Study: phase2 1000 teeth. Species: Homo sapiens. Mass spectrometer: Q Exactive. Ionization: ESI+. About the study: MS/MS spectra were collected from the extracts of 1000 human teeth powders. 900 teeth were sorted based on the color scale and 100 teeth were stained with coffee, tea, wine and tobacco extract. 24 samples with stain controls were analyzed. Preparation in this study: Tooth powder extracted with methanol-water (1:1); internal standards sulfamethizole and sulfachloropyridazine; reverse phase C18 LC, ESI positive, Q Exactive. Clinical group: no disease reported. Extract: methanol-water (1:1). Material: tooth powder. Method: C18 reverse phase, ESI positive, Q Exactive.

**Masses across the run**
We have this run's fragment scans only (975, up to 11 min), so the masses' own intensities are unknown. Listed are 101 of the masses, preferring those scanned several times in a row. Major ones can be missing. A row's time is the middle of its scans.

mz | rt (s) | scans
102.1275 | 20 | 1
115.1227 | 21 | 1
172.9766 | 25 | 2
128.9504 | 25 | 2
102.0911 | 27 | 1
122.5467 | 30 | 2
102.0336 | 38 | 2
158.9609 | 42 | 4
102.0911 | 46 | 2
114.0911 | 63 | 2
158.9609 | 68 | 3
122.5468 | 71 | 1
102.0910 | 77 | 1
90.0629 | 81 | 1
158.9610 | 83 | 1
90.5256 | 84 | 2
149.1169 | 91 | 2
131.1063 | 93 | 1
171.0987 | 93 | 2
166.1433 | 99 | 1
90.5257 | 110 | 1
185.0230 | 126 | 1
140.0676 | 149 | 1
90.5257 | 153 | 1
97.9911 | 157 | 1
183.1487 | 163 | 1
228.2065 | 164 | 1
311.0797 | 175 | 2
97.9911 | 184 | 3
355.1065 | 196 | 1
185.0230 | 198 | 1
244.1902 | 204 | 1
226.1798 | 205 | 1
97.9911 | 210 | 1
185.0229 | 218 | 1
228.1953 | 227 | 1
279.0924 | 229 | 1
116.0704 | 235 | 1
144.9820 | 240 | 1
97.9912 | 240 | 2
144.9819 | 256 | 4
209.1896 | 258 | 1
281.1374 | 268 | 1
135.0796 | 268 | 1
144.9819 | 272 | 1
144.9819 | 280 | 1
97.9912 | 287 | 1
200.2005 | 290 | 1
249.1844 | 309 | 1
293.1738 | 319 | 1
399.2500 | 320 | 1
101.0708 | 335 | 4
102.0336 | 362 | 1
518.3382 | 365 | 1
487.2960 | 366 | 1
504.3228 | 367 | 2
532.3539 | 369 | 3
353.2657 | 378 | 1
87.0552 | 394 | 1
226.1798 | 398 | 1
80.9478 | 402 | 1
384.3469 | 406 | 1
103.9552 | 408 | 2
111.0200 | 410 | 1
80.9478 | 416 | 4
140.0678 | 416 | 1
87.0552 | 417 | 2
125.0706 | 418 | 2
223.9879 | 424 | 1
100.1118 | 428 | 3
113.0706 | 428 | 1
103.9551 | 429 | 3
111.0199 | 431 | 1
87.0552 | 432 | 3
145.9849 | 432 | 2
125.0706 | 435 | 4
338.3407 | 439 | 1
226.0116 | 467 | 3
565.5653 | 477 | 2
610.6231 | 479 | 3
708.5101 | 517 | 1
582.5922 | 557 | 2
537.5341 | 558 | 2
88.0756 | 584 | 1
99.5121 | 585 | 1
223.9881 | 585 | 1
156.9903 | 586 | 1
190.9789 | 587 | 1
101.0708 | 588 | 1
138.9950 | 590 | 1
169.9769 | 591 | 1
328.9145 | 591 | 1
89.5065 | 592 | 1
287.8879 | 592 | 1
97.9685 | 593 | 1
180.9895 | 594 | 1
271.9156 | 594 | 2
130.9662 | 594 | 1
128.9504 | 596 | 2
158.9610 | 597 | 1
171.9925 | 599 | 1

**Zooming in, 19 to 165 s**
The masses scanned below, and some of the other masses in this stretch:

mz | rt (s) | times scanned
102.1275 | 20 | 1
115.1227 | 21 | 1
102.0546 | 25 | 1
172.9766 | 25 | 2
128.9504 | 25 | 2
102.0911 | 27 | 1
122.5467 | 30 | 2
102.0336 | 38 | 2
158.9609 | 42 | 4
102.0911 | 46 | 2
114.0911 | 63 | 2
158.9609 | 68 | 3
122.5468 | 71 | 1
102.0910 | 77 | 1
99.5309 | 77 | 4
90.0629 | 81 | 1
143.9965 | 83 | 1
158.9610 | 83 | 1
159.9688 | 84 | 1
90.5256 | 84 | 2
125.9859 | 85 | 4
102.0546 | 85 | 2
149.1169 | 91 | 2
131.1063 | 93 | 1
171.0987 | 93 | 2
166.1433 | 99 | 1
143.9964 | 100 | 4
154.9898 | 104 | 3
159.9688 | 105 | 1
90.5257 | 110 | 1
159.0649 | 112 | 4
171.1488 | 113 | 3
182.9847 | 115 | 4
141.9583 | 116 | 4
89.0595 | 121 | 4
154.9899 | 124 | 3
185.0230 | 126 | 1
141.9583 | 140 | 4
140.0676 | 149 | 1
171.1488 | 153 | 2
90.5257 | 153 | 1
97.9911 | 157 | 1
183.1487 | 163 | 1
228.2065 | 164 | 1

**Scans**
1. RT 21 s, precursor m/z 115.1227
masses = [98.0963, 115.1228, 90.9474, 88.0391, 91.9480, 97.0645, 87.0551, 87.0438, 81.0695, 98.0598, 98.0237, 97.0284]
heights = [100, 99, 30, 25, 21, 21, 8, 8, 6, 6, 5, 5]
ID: Likely formula C6H14N2 ([M+H]+, ion C6H15N2+). (p = 0.98).
Peaks: m/z 115.1228 C6H15N2+ precursor; m/z 98.0963 C6H12N+ (loss of NH3)
Ranked candidates for C6H14N2 [M+H]+: 1,2-Cyclohexanediamine, NC1CCCCC1N 0.40; 2-Piperidinemethanamine, NCC1CCCCN1 0.05; 3-methylcyclopentane-1,1-diamine, CC1CCC(N)(N)C1 0.04; not listed 0.51

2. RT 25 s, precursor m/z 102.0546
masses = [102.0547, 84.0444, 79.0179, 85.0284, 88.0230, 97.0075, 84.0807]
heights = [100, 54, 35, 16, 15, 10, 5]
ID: Likely formula C4H7NO2 ([M+H]+, ion C4H8NO2+). (p = 0.99).
Peaks: m/z 102.0547 C4H8NO2+ precursor; m/z 85.0284 C4H5O2+ (loss of NH3); m/z 84.0444 C4H6NO+ (loss of H2O)
Ranked candidates: .gamma.-Amino-.beta.-hydroxybutyric acid, NCC(O)CC(=O)O as [M+H-H2O]+ 0.19; 4-aminobut-2-enoic acid, NCC=CC(=O)O as [M+H]+ 0.04; 3-iminobutanoic acid, CC(=N)CC(=O)O as [M+H]+ 0.03; not listed 0.74

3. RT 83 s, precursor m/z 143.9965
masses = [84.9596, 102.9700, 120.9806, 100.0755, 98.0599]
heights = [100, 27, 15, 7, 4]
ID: Reads as calcium adduct ion (CaC3H6NO3+). (p = 0.58)

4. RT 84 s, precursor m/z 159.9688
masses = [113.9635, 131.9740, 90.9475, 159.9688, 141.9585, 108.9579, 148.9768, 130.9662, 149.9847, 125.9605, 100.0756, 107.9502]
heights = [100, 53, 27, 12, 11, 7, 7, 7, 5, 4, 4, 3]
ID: Reads as inorganic or metal-containing ion. (p = 0.80)

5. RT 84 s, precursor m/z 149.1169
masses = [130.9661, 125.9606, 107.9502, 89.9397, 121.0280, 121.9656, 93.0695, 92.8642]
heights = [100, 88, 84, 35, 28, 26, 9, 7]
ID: Ion formula probably C7H17O3+. This scan alone may not settle the call.

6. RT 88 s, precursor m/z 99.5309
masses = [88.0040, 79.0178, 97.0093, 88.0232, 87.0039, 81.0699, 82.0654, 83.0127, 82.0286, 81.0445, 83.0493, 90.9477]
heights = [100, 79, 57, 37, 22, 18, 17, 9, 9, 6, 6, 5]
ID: Formula: undetermined. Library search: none.

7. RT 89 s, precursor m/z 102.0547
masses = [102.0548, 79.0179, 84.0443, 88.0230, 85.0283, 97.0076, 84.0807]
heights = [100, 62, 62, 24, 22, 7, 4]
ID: Likely formula C4H7NO2 ([M+H]+, ion C4H8NO2+).

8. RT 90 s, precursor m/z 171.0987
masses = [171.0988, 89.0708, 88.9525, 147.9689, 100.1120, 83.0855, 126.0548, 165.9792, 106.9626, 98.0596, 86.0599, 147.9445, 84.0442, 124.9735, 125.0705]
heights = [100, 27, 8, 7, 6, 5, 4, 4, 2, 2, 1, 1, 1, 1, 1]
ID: Ion formula probably C7H16NaO3+. Another ion of the same compound would help confirm this.

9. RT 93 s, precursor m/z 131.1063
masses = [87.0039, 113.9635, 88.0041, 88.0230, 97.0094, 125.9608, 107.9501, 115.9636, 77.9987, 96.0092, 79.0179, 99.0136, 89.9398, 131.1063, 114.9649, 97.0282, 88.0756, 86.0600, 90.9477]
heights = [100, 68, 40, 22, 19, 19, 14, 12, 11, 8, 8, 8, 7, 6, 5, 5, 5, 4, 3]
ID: Ion formula probably C7H15O2+. Some main peaks are unassigned, so the spectrum may be mixed.

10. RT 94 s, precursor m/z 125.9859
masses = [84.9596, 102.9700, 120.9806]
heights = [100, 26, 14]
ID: Reads as calcium adduct ion (CaC3H4NO2+). (p = 0.65)

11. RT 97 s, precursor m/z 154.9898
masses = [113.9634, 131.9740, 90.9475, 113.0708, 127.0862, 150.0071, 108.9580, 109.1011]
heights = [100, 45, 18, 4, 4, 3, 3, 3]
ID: Reads as inorganic or metal-containing ion. (p = 0.80)

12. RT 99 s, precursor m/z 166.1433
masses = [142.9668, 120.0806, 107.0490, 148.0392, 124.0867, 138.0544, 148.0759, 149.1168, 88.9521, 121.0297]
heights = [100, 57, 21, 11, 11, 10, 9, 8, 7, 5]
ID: Ion formula probably C7H20NO3+. This scan alone may not settle the call. Some main peaks are unassigned, so the spectrum may be mixed.

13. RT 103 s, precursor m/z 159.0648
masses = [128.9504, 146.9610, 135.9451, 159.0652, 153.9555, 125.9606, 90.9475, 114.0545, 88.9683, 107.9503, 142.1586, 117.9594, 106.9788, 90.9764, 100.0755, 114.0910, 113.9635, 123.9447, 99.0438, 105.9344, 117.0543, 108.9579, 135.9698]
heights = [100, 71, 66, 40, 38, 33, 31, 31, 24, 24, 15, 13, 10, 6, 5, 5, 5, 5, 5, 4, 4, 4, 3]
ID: Reads as inorganic or metal-containing ion. (p = 0.80)

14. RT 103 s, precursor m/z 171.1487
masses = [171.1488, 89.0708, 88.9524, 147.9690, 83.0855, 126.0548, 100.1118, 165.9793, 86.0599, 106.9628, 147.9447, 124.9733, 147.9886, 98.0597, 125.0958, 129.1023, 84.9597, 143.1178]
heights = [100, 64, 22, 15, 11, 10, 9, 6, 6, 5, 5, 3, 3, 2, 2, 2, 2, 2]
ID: Likely formula C9H18N2O ([M+H]+, ion C9H19N2O+). (p = 0.93).
Peaks: m/z 171.1488 C9H19N2O+ precursor; m/z 100.1118 C6H14N+ (loss of C3H5NO); m/z 89.0708 C3H9N2O+ (loss of C6H10); m/z 86.0599 C4H8NO+ (loss of C5H11N); m/z 83.0855 C6H11+ (loss of C3H8N2O)
Ranked candidates for C9H18N2O [M+H]+: 2-amino-N-cyclohexylpropanamide, CC(N)C(=O)NC1CCCCC1 0.14; 1-Cyclohexyl-3-ethylurea, CCNC(=O)NC1CCCCC1 0.06; not listed 0.80

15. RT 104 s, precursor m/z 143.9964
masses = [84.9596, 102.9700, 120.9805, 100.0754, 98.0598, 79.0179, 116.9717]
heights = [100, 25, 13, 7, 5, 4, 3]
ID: Reads as calcium adduct ion (CaC3H6NO3+). (p = 0.58)

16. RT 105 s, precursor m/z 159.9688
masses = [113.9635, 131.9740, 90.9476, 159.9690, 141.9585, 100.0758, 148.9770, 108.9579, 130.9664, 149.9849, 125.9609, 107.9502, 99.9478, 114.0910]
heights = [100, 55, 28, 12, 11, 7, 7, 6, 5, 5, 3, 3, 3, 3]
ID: Reads as inorganic or metal-containing ion. (p = 0.80)

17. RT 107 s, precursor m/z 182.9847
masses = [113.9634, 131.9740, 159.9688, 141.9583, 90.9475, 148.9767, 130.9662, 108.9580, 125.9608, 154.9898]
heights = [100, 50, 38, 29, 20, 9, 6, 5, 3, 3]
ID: Reads as iron adduct ion (FeC5H7N2O2+). (p = 0.91)

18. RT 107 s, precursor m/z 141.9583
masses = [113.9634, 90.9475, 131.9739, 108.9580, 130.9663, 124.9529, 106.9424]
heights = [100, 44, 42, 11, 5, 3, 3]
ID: Reads as inorganic or metal-containing ion. (p = 0.80)

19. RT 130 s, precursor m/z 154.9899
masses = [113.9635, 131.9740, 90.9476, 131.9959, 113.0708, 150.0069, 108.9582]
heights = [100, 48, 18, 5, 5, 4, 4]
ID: Reads as inorganic or metal-containing ion. (p = 0.80)

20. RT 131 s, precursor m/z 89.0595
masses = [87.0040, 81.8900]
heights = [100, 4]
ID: Ion formula probably C4H9O2+. This scan alone may not settle the call.

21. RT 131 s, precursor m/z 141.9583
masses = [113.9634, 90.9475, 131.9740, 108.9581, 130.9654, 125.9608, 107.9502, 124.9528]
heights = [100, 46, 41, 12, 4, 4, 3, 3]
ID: Reads as inorganic or metal-containing ion. (p = 0.80)

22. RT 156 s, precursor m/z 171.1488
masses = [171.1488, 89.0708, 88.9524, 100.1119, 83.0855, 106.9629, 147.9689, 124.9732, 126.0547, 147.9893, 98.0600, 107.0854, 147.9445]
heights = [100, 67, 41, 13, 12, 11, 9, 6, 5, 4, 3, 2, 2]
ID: Likely formula C9H18N2O ([M+H]+, ion C9H19N2O+). (p = 0.94).
Peaks: m/z 171.1488 C9H19N2O+ precursor; m/z 100.1119 C6H14N+ (loss of C3H5NO); m/z 89.0708 C3H9N2O+ (loss of C6H10); m/z 83.0855 C6H11+ (loss of C3H8N2O)
Ranked candidates for C9H18N2O [M+H]+: 2-amino-N-cyclohexylpropanamide, CC(N)C(=O)NC1CCCCC1 0.14; 1-Cyclohexyl-3-ethylurea, CCNC(=O)NC1CCCCC1 0.06; not listed 0.80

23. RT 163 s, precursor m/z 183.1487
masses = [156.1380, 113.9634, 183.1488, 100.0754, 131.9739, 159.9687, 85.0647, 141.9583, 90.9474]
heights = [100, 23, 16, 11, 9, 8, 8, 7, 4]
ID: Likely formula C10H18N2O ([M+H]+, ion C10H19N2O+). (p = 0.93).
Peaks: m/z 183.1488 C10H19N2O+ precursor; m/z 156.1380 C9H18NO+ (loss of HCN); m/z 100.0754 C5H10NO+ (loss of C5H9N); m/z 85.0647 C5H9O+ (loss of C5H10N2)

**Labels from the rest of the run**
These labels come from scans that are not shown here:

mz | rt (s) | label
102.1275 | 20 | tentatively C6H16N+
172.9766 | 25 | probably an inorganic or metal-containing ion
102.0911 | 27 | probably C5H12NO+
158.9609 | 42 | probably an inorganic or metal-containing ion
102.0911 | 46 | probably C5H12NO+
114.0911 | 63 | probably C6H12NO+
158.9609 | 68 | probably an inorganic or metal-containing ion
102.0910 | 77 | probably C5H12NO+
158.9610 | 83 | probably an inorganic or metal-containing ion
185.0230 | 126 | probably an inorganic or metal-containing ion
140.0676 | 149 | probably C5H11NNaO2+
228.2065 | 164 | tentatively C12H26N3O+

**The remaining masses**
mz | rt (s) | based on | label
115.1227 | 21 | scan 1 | probably C6H14N2 [M+H]+
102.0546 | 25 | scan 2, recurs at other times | probably C4H7NO2 [M+H]+ (perhaps background, or a peak's tail)
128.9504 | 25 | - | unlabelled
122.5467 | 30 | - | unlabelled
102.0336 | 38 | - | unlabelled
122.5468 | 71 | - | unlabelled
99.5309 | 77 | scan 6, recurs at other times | unlabelled (perhaps background, or a peak's tail)
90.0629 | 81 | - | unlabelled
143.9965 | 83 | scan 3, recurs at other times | probably a calcium adduct ion (perhaps background, or a peak's tail)
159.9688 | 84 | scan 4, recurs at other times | probably an inorganic or metal-containing ion (perhaps background, or a peak's tail)
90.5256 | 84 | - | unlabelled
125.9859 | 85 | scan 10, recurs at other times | probably a calcium adduct ion (perhaps background, or a peak's tail)
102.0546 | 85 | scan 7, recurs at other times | probably C4H7NO2 [M+H]+ (perhaps background, or a peak's tail)
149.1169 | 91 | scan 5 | tentatively C7H17O3+
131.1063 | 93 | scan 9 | tentatively C7H15O2+ (the spectrum may be mixed)
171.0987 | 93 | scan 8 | tentatively C7H16NaO3+
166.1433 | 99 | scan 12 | tentatively C7H20NO3+ (the spectrum may be mixed)
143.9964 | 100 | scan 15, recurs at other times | probably a calcium adduct ion (perhaps background, or a peak's tail)
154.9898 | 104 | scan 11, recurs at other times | probably an inorganic or metal-containing ion (perhaps background, or a peak's tail)
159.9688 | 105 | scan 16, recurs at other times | probably an inorganic or metal-containing ion (perhaps background, or a peak's tail)
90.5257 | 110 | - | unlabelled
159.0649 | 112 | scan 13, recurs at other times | probably an inorganic or metal-containing ion (perhaps background, or a peak's tail)
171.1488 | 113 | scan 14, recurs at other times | probably C9H18N2O [M+H]+ (perhaps background, or a peak's tail)
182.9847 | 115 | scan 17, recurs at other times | probably an iron adduct ion (perhaps background, or a peak's tail)
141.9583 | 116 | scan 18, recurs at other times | probably an inorganic or metal-containing ion (perhaps background, or a peak's tail)
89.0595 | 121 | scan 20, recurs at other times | tentatively C4H9O2+ (perhaps background, or a peak's tail)
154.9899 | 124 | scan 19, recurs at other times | probably an inorganic or metal-containing ion (perhaps background, or a peak's tail)
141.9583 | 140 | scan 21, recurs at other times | probably an inorganic or metal-containing ion (perhaps background, or a peak's tail)
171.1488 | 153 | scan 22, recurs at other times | probably C9H18N2O [M+H]+ (perhaps background, or a peak's tail)
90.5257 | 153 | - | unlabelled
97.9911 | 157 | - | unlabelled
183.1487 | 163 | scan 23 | probably C10H18N2O [M+H]+